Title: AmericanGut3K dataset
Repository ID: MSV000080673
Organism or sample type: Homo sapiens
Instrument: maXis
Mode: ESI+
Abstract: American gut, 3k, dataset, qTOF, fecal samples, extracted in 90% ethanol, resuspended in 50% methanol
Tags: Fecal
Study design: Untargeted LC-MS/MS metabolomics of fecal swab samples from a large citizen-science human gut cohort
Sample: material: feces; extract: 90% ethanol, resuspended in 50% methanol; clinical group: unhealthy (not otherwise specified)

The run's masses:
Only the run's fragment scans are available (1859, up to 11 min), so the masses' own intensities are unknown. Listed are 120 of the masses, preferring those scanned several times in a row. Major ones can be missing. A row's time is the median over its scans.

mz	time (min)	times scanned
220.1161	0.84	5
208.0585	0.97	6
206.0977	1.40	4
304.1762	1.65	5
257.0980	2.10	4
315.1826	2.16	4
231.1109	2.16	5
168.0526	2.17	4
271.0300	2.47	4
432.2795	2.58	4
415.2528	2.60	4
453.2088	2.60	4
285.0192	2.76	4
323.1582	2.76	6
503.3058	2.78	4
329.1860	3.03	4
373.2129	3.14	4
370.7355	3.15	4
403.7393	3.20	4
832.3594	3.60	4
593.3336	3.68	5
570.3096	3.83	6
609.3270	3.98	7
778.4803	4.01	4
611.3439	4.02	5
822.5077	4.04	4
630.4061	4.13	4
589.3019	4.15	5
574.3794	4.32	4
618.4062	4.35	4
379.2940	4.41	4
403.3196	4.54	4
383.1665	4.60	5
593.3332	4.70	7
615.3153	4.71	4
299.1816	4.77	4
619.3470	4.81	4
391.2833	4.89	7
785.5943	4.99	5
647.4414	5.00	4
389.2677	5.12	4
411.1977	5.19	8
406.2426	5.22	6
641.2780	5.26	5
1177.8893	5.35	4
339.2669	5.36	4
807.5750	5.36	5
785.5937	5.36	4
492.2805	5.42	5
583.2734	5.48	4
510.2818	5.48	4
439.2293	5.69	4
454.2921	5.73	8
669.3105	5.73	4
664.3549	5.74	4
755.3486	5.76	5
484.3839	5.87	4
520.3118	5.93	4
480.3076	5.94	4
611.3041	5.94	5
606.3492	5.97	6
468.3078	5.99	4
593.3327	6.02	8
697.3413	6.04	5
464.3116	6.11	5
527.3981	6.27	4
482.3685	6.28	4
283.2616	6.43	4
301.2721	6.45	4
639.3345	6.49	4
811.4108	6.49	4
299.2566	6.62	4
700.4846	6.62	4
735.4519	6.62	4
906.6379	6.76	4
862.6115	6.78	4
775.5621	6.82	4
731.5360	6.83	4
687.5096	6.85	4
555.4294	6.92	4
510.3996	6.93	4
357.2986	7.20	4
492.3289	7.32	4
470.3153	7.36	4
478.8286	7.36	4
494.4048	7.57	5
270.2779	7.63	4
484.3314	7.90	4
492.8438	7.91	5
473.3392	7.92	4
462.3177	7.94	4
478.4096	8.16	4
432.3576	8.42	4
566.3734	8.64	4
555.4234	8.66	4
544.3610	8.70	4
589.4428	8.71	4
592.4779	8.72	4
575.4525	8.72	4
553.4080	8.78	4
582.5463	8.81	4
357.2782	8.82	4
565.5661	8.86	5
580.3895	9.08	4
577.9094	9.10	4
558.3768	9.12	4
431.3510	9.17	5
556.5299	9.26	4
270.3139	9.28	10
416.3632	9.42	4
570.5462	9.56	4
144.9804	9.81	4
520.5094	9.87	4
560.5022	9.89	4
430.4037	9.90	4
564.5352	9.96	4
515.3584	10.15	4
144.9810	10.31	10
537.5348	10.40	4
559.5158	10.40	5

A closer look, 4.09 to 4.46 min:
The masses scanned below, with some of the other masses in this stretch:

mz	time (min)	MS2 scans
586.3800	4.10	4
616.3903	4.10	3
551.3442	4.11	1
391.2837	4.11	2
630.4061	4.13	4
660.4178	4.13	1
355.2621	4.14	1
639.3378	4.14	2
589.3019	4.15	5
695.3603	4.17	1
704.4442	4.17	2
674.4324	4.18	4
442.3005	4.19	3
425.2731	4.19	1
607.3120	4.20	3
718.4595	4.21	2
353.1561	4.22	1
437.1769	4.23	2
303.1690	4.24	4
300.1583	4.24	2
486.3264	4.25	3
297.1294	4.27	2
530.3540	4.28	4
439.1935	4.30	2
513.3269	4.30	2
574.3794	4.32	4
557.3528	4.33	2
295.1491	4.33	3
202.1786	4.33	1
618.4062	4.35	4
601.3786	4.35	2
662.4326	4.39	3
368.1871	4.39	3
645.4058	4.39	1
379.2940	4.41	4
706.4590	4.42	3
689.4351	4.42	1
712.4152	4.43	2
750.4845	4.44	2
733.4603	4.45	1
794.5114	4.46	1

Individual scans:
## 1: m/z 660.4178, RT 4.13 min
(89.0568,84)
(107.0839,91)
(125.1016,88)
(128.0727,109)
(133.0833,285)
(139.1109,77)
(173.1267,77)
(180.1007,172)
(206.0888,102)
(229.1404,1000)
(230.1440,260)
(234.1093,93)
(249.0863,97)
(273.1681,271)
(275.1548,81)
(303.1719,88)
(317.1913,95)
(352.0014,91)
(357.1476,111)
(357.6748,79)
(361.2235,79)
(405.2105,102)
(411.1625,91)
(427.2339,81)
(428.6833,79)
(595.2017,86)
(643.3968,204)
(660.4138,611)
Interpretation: Tentative composition C30H62NO14+. A better scan would help confirm this.
Fragment ions:
- 107.0839: C8H11+
- 133.0833: C6H13O3+
- 139.1109: C9H15O+
- 180.1007: C10H14NO2+
- 229.1404: C12H21O4+
- 234.1093: C13H16NO3+
- 249.0863: C17H13O2+
- 273.1681: C14H25O5+
- 303.1719: C22H23O+
- 317.1913: C16H29O6+
- 660.4138: C30H62NO14+ precursor

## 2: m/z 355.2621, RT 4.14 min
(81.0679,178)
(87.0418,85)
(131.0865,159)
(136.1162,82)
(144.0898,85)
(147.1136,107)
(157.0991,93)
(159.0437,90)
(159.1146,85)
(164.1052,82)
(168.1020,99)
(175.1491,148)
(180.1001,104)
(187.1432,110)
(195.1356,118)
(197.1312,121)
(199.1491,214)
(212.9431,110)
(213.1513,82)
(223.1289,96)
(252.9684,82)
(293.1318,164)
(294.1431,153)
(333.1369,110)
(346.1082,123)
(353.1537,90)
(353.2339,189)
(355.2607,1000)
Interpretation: The ion is C24H35O2+. A better scan would help confirm this.

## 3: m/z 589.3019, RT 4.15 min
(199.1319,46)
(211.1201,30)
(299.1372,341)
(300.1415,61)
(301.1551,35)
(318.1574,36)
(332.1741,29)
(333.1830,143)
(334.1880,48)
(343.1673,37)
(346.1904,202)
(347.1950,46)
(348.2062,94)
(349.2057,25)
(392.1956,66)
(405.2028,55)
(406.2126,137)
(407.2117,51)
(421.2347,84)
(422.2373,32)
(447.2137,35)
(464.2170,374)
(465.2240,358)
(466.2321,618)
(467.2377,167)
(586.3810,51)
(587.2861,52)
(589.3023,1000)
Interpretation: Likely formula C33H40N4O6 ([M+H]+, ion C33H41N4O6+). Likely class: Tetrapyrroles and derivatives.
Fragment ions:
- 199.1319: C11H19O3+
- 211.1201: C14H15N2+
- 301.1551: C22H21O+
- 318.1574: C20H20N3O+
- 332.1741: C21H22N3O+
- 333.1830: C23H25O2+
- 343.1673: C24H23O2+
- 405.2028: C26H29O4+
- 447.2137: C28H31O5+
- 465.2240: C28H33O6+
- 589.3023: C33H41N4O6+ precursor

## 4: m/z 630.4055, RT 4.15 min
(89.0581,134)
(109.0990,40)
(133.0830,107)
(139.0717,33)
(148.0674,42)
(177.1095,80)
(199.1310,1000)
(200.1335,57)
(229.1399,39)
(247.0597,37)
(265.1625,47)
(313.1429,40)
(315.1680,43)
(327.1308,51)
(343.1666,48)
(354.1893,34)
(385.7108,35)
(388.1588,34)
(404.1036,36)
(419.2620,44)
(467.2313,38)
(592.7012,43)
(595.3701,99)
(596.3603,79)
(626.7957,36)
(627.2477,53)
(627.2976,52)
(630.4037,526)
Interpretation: Likely formula C29H56O13 ([M+NH4]+, ion C29H60NO13+). A better scan would help confirm this.
Fragment ions:
- 89.0581: C4H9O2+
- 109.0990: C8H13+
- 133.0830: C6H13O3+
- 177.1095: C8H17O4+
- 199.1310: C11H19O3+
- 265.1625: C12H25O6+
- 315.1680: C23H23O+
- 343.1666: C24H23O2+
- 596.3603: C28H54NO12+
- 630.4037: C29H60NO13+ precursor

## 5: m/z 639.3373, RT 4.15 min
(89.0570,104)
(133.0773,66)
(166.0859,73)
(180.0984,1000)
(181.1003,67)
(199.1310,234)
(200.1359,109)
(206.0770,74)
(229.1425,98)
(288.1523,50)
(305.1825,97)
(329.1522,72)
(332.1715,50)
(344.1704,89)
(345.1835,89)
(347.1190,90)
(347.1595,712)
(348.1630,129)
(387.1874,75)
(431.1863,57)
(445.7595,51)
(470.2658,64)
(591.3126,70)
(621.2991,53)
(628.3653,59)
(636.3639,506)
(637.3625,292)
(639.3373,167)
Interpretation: Likely formula C34H46N4O8 ([M+H]+, ion C34H47N4O8+). A better scan would help confirm this.
Fragment ions:
- 166.0859: C9H12NO2+
- 199.1310: C11H19O3+
- 288.1523: C12H22N3O5+
- 305.1825: C17H25N2O3+
- 329.1522: C23H21O2+
- 332.1715: C21H22N3O+
- 345.1835: C24H25O2+
- 431.1863: C21H27N4O6+
- 591.3126: C33H43N4O6+ loss of CH4O2
- 639.3373: C34H47N4O8+ precursor

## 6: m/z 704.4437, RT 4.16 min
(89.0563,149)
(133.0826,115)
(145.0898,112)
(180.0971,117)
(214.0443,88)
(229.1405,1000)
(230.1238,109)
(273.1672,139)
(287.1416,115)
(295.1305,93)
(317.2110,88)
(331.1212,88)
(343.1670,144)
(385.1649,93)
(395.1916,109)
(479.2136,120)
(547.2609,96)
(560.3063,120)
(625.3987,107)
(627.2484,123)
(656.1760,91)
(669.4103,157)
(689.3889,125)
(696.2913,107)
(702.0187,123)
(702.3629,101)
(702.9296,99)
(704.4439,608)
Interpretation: Likely formula C32H62O15 ([M+NH4]+, ion C32H66NO15+). A better scan would help confirm this.
Fragment ions:
- 229.1405: C12H21O4+
- 273.1672: C14H25O5+
- 287.1416: C21H19O+
- 295.1305: C19H19O3+
- 331.1212: C11H23O11+
- 343.1670: C24H23O2+
- 385.1649: C15H29O11+
- 704.4439: C32H66NO15+ precursor
Chance of each structure for C32H62O15 [M+NH4]+:
- O=C(O)CCCCCCCCC(=O)OCCOCCOCCOCCOCCOCCOCCOCCOCCOCCOCCO (in silico), p=0.10
- O=C(CCCCCCCCC(=O)OCCOCCOCCOCCOCCOCCO)OCCOCCOCCOCCOCCO (in silico), p=0.03
- something else, p=0.87

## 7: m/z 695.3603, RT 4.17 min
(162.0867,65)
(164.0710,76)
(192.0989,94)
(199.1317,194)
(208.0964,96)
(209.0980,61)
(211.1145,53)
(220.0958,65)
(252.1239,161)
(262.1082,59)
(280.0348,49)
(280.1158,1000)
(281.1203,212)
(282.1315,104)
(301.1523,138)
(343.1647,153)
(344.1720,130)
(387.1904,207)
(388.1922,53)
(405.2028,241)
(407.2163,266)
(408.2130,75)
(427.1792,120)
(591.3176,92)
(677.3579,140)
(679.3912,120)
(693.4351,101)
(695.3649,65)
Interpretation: Tentative composition C31H60KO14+. This ion alone may not settle the call.

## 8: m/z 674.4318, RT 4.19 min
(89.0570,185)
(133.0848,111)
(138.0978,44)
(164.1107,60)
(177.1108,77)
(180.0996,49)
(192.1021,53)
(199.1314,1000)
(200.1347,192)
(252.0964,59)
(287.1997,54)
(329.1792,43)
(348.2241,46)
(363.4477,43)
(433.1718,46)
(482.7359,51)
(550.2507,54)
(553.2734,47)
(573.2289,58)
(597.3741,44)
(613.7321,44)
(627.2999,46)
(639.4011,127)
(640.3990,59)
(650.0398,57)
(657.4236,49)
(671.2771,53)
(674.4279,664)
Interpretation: Likely formula C31H60O14 ([M+NH4]+, ion C31H64NO14+). A better scan would help confirm this.
Fragment ions:
- 133.0848: C6H13O3+
- 177.1108: C8H17O4+
- 180.0996: C10H14NO2+
- 192.1021: C11H14NO2+
- 199.1314: C11H19O3+
- 287.1997: C19H27O2+
- 329.1792: C13H29O9+
- 597.3741: C29H57O12+ loss of C2H7NO2
- 674.4279: C31H64NO14+ precursor

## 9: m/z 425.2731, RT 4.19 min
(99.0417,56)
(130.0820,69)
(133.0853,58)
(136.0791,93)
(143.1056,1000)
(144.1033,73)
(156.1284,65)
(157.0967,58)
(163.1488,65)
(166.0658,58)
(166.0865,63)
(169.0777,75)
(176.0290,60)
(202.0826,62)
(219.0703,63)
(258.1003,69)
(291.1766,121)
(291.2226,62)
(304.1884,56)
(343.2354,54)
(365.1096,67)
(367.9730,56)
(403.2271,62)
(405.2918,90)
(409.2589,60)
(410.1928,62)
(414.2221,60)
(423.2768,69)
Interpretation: Tentative composition C20H41O9+. A better scan would help confirm this.
Fragment ions:
- 99.0417: C5H7O2+
- 133.0853: C6H13O3+
- 143.1056: C8H15O2+
- 291.1766: C14H27O6+

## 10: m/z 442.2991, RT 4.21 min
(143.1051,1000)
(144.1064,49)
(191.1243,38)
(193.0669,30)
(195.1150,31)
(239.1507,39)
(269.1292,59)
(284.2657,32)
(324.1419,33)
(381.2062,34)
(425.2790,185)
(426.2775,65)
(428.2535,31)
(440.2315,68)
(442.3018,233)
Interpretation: Tentative composition C20H44NO9+. This ion alone may not settle the call.
Fragment ions:
- 143.1051: C8H15O2+
- 442.3018: C20H44NO9+ precursor

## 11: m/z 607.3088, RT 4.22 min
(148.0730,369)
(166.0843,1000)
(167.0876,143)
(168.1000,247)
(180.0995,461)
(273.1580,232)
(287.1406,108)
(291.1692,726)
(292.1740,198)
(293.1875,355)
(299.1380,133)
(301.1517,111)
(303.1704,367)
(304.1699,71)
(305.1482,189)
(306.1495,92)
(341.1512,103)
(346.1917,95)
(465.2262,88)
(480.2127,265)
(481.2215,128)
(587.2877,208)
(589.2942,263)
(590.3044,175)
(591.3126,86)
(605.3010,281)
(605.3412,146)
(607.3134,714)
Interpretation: Likely formula C33H42N4O7 ([M+H]+, ion C33H43N4O7+).
Fragment ions:
- 166.0843: C9H12NO2+
- 168.1000: C9H14NO2+
- 180.0995: C10H14NO2+
- 273.1580: C16H21N2O2+
- 287.1406: C21H19O+
- 293.1875: C21H25O+
- 301.1517: C17H21N2O3+
- 304.1699: C14H26NO6+
- 341.1512: C24H21O2+
- 589.2942: C33H41N4O6+ loss of H2O
- 607.3134: C33H43N4O7+ precursor

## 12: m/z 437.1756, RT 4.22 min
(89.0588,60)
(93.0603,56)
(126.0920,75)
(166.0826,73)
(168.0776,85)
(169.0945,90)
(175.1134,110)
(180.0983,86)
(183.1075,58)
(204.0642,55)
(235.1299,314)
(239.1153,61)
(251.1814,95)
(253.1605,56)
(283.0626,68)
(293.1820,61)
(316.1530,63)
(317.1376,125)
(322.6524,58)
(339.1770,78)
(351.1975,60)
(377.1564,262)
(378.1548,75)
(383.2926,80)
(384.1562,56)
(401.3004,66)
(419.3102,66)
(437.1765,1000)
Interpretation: Tentative composition C20H30NaO9+. A better scan would help confirm this.
Fragment ions:
- 89.0588: C4H9O2+
- 251.1814: C12H27O5+
- 253.1605: C11H25O6+
- 317.1376: C18H21O5+
- 437.1765: C20H30NaO9+ precursor

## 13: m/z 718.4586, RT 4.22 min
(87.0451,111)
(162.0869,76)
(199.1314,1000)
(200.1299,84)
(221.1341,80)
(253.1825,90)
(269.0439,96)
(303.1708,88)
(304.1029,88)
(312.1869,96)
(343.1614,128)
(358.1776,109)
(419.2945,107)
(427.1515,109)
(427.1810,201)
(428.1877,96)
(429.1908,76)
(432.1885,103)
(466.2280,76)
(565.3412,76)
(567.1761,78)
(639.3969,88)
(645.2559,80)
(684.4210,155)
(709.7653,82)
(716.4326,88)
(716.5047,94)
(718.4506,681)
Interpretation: Tentative composition C33H68NO15+. A better scan would help confirm this.
Fragment ions:
- 199.1314: C11H19O3+
- 221.1341: C10H21O5+
- 303.1708: C22H23O+
- 304.1029: C12H18NO8+
- 358.1776: C24H24NO2+
- 419.2945: C22H43O7+
- 429.1908: C17H33O12+
- 718.4506: C33H68NO15+ precursor

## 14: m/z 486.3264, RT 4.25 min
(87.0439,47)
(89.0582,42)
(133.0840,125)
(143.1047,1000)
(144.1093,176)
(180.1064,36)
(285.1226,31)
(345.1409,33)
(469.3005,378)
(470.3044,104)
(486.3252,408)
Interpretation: Likely formula C22H44O10 ([M+NH4]+, ion C22H48NO10+).
Fragment ions:
- 87.0439: C4H7O2+
- 89.0582: C4H9O2+
- 133.0840: C6H13O3+
- 143.1047: C8H15O2+
- 469.3005: C22H45O10+ loss of NH3
- 486.3252: C22H48NO10+ precursor
Chance of each structure for C22H44O10 [M+NH4]+:
- CCCCCC(=O)OCCOCCOCCOCCOCCOCCOCCOCCO, p=0.45
- something else, p=0.55

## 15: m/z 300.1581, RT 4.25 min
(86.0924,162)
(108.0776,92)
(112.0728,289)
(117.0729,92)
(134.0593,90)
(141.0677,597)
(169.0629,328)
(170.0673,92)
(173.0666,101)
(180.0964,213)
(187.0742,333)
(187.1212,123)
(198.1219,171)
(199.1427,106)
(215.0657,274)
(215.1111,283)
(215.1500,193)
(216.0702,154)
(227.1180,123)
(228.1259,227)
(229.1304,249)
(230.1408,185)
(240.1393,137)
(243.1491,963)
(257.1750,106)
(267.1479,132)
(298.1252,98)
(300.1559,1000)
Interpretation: The ion is C18H22NO3+. A better scan would help confirm this. Much of the strong signal is not assigned to this ion.

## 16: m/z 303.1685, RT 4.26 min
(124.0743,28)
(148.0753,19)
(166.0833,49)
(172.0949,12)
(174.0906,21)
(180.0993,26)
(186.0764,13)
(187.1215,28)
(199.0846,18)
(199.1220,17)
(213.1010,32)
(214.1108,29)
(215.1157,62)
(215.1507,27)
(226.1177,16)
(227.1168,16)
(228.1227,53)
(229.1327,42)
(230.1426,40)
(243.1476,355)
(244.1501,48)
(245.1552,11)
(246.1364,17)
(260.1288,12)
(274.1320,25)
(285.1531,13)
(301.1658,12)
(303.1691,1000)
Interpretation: Tentatively CCC1=C(C)C(=O)NC1=Cc1[nH]c(C)c(CCC(=O)O)c1C or a related isomer (C17H22N2O3, [M+H]+). Likely class: Tetrapyrroles and derivatives.
Fragment ions:
- 124.0743: C7H10NO+
- 148.0753: C9H10NO+
- 166.0833: C9H12NO2+
- 174.0906: C11H12NO+
- 180.0993: C10H14NO2+
- 187.1215: C12H15N2+
- 199.0846: C12H11N2O+
- 199.1220: C13H15N2+
- 213.1010: C13H13N2O+ loss of C4H10O2
- 215.1157: C13H15N2O+ loss of C4H8O2
- 215.1507: C14H19N2+ loss of C3H4O3
- 227.1168: C14H15N2O+ loss of C3H8O2
- 229.1327: C14H17N2O+ loss of C3H6O2
- 243.1476: C15H19N2O+ loss of C2H4O2
Chance of each structure for C17H22N2O3 [M+H]+:
- CCC1=C(C)C(=O)NC1=Cc1[nH]c(C)c(CCC(=O)O)c1C, p=0.20
- CCC1=C(CC)C(=Cc2[nH]cc(CCC(=O)O)c2C)NC1=O, p=0.04
- CCC1=C(C)C(=O)NC1=Cc1cc(C)c(CCCC(=O)O)[nH]1, p=0.03
- something else, p=0.73

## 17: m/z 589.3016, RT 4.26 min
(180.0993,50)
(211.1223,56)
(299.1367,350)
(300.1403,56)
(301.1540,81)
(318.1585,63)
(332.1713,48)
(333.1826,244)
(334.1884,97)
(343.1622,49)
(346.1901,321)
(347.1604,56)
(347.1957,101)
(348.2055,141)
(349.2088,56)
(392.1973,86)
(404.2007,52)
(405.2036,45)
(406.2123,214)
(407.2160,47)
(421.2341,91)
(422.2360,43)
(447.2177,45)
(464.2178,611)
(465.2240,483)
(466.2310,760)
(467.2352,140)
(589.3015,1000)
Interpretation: Elutes with scan 11, and together they fit one molecule, C33H42N4O7, as [M+H]+ there and [M+H-H2O]+ here. The ion is then C33H41N4O6+.
Fragment ions:
- 180.0993: C10H14NO2+
- 211.1223: C14H15N2+
- 299.1367: C17H19N2O3+
- 318.1585: C20H20N3O+
- 332.1713: C21H22N3O+
- 333.1826: C23H25O2+
- 343.1622: C19H23N2O4+
- 346.1901: C22H24N3O+
- 348.2055: C22H26N3O+
- 392.1973: C28H26NO+
- 404.2007: C22H30NO6+
- 405.2036: C26H29O4+
- 447.2177: C22H31N4O6+
- 465.2240: C28H33O6+
- 589.3015: C33H41N4O6+ precursor
Chance of each structure for C33H40N4O6 [M+H]+:
- CC=C1C(=CC2=NC(=Cc3[nH]c(CC4NC(=O)C(CC)=C4C)c(C)c3CCC(=O)O)C(CCC(=O)O)=C2C)NC(=O)C1C (in silico), p=0.13
- something else, p=0.87

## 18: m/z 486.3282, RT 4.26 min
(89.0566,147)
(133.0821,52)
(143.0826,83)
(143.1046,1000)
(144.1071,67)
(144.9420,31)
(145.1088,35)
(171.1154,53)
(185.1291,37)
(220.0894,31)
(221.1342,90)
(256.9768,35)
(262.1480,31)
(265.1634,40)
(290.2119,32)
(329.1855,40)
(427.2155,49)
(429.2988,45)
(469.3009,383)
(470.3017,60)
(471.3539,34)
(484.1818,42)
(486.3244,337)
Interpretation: Likely formula C22H44O10 ([M+NH4]+, ion C22H48NO10+).
Fragment ions:
- 143.0826: C11H11+
- 143.1046: C8H15O2+
- 171.1154: C13H15+
- 221.1342: C10H21O5+
- 265.1634: C12H25O6+
- 469.3009: C22H45O10+ loss of NH3
- 486.3244: C22H48NO10+ precursor
Chance of each structure for C22H44O10 [M+NH4]+:
- CCCCCC(=O)OCCOCCOCCOCCOCCOCCOCCOCCO, p=0.45
- something else, p=0.55

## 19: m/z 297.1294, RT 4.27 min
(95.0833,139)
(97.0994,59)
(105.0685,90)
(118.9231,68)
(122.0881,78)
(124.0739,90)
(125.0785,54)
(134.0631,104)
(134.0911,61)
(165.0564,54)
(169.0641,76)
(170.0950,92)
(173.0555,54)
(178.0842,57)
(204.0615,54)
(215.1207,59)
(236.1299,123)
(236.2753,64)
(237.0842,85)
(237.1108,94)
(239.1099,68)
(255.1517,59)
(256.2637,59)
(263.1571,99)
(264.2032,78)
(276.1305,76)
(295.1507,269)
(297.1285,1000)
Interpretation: Tentative composition C13H22NaO6+. A better scan would help confirm this.

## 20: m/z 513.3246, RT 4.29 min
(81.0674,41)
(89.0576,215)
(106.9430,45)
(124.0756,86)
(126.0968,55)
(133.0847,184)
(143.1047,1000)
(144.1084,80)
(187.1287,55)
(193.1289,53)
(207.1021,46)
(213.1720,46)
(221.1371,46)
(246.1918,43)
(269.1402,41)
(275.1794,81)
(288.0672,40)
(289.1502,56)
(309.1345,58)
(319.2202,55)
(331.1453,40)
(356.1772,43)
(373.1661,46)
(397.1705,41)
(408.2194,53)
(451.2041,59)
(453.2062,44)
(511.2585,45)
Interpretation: Tentatively CCCCCC(=O)OCCOCCOCCOCCOCCOCCOCCOCCOCCO (C24H48O11, [M+H]+). A better scan would help confirm this.
Fragment ions:
- 81.0674: C6H9+
- 89.0576: C4H9O2+
- 133.0847: C6H13O3+
- 143.1047: C8H15O2+
- 221.1371: C10H21O5+
- 275.1794: C21H23+
- 373.1661: C14H29O11+
Chance of each structure for C24H48O11 [M+H]+:
- CCCCCC(=O)OCCOCCOCCOCCOCCOCCOCCOCCOCCO, p=0.58
- something else, p=0.42

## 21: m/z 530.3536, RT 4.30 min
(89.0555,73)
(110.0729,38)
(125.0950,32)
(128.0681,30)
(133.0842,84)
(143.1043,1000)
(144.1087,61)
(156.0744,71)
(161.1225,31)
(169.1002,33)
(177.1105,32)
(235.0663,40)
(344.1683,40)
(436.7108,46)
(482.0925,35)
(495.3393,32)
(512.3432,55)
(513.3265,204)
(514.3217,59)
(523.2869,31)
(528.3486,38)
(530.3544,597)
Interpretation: Appears at about the same time as scan 20, and together they fit one molecule, C24H48O11, as [M+H]+ there and [M+NH4]+ here. Tentatively CCCCCC(=O)OCCOCCOCCOCCOCCOCCOCCOCCOCCO (C24H48O11, [M+NH4]+).
Fragment ions:
- 133.0842: C6H13O3+
- 143.1043: C8H15O2+
- 512.3432: C24H50NO10+ loss of H2O
- 513.3265: C24H49O11+ loss of NH3
- 514.3217: C23H48NO11+ loss of CH4
Chance of each structure for C24H48O11 [M+NH4]+:
- CCCCCC(=O)OCCOCCOCCOCCOCCOCCOCCOCCOCCO, p=0.66
- something else, p=0.34

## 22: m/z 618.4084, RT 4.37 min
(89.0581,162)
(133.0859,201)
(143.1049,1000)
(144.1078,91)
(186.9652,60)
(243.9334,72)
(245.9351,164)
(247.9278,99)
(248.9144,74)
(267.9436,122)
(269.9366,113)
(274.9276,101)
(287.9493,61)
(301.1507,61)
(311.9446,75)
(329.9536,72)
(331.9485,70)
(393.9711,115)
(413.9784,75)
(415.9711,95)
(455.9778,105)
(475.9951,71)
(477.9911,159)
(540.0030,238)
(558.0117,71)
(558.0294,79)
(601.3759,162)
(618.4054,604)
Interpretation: Likely formula C28H56O13 ([M+NH4]+, ion C28H60NO13+).
Fragment ions:
- 89.0581: C4H9O2+
- 133.0859: C6H13O3+
- 143.1049: C8H15O2+
- 601.3759: C28H57O13+ loss of NH3
- 618.4054: C28H60NO13+ precursor
Chance of each structure for C28H56O13 [M+NH4]+:
- CCCCCC(=O)OCCOCCOCCOCCOCCOCCOCCOCCOCCOCCOCCO, p=0.50
- CCC(C)(C)C(=O)OCCOCCOCCOCCOCCOCCOCCOCCOCCOCCOCCO, p=0.10
- something else, p=0.40

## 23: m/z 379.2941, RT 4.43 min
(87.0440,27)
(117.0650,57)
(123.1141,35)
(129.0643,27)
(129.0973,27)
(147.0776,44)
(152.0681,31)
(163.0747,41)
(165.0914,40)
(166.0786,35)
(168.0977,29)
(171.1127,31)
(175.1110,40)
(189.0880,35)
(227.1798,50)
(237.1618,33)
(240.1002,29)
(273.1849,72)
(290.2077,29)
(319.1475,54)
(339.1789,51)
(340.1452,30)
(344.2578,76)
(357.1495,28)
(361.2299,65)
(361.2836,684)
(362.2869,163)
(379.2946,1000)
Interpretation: Tentative composition C22H39N2O3+.
Fragment ions:
- 117.0650: C4H9N2O2+
- 123.1141: C9H15+
- 147.0776: C10H11O+
- 152.0681: C8H10NO2+
- 163.0747: C10H11O2+
- 171.1127: C8H15N2O2+
- 175.1110: C12H15O+
- 189.0880: C12H13O2+
- 290.2077: C18H28NO2+ loss of C4H11NO
- 344.2578: C22H34NO2+ loss of H2O + NH3
- 361.2836: C22H37N2O2+ loss of H2O
- 379.2946: C22H39N2O3+ precursor

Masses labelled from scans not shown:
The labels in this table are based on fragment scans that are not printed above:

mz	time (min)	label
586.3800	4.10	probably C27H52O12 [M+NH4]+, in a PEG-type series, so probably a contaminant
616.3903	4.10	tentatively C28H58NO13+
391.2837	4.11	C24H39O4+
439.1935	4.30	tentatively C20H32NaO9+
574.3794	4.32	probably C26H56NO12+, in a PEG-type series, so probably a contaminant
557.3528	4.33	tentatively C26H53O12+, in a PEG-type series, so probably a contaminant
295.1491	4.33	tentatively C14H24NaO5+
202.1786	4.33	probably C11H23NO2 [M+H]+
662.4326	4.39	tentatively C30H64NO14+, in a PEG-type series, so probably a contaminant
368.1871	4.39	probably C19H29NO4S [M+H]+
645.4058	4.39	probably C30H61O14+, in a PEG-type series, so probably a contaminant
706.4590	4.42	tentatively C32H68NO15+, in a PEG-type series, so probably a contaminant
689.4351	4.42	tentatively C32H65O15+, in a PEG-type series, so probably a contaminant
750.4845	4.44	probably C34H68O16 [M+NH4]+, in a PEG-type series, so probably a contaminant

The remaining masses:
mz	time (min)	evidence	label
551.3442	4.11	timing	probably [M+H-H2O]+ of the molecule that gives 586.3800 (C27H52O12), in a PEG-type series, so probably a contaminant
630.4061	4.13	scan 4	probably C29H56O13 [M+NH4]+, in a PEG-type series, so probably a contaminant
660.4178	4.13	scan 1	tentatively C30H62NO14+
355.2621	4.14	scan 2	probably C24H35O2+
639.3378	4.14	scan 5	probably C34H46N4O8 [M+H]+
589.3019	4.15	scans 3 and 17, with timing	probably [M+H-H2O]+ of the molecule that gives 607.3120 (C33H42N4O7)
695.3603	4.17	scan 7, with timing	probably [M+K]+ of the molecule that gives 674.4324 (C31H60O14), in a PEG-type series, so probably a contaminant
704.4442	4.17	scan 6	probably C32H62O15 [M+NH4]+
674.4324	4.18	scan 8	probably C31H60O14 [M+NH4]+, in a PEG-type series, so probably a contaminant
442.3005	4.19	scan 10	tentatively C20H44NO9+, in a PEG-type series, so probably a contaminant
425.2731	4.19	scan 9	tentatively C20H41O9+
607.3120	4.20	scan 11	probably C33H42N4O7 [M+H]+
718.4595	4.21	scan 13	tentatively C33H68NO15+, in a PEG-type series, so probably a contaminant
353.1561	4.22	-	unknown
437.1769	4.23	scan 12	tentatively C20H30NaO9+
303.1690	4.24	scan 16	tentatively CCC1=C(C)C(=O)NC1=Cc1[nH]c(C)c(CCC(=O)O)c1C or an isomer, C17H22N2O3 [M+H]+
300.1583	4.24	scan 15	probably C18H22NO3+ (the spectrum may be mixed)
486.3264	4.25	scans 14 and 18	probably C22H44O10 [M+NH4]+, in a PEG-type series, so probably a contaminant
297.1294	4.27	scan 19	tentatively C13H22NaO6+
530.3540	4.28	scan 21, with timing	probably [M+NH4]+ of the molecule that gives 513.3269 (tentatively CCCCCC(=O)OCCOCCOCCOCCOCCOCCOCCOCCOCCO), usually a lab contaminant
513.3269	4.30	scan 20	tentatively CCCCCC(=O)OCCOCCOCCOCCOCCOCCOCCOCCOCCO, C24H48O11 [M+H]+, usually a lab contaminant
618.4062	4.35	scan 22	probably C28H56O13 [M+NH4]+, in a PEG-type series, so probably a contaminant
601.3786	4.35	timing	probably [M+H]+ of the molecule that gives 618.4062 (C28H56O13), in a PEG-type series, so probably a contaminant
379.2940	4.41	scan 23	tentatively C22H39N2O3+
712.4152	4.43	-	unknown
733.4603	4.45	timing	probably [M+H]+ of the molecule that gives 750.4845 (C34H68O16), in a PEG-type series, so probably a contaminant
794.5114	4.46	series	probably an ethoxylated polymer, one of a series 44.026 Da apart in neutral mass

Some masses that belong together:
- At 4.10 min, 2 masses probably come from one molecule, C27H52O12, in a PEG-type series, so probably a contaminant: 586.3800 [M+NH4]+ and 551.3442 [M+H-H2O]+.
- At 4.18 min, 2 masses probably come from one molecule, C31H60O14, in a PEG-type series, so probably a contaminant: 674.4324 [M+NH4]+ and 695.3603 [M+K]+.
- At 4.20 min, 2 masses probably come from one molecule, C33H42N4O7: 607.3120 [M+H]+ and 589.3019 [M+H-H2O]+.
- At 4.30 min, 2 masses probably come from one molecule, tentatively CCCCCC(=O)OCCOCCOCCOCCOCCOCCOCCOCCOCCO (C24H48O11), usually a lab contaminant: 513.3269 [M+H]+ and 530.3540 [M+NH4]+.
- At 4.35 min, 2 masses probably come from one molecule, C28H56O13, in a PEG-type series, so probably a contaminant: 618.4062 [M+NH4]+ and 601.3786 [M+H]+.
- At 4.44 min, 2 masses probably come from one molecule, C34H68O16, in a PEG-type series, so probably a contaminant: 750.4845 [M+NH4]+ and 733.4603 [M+H]+.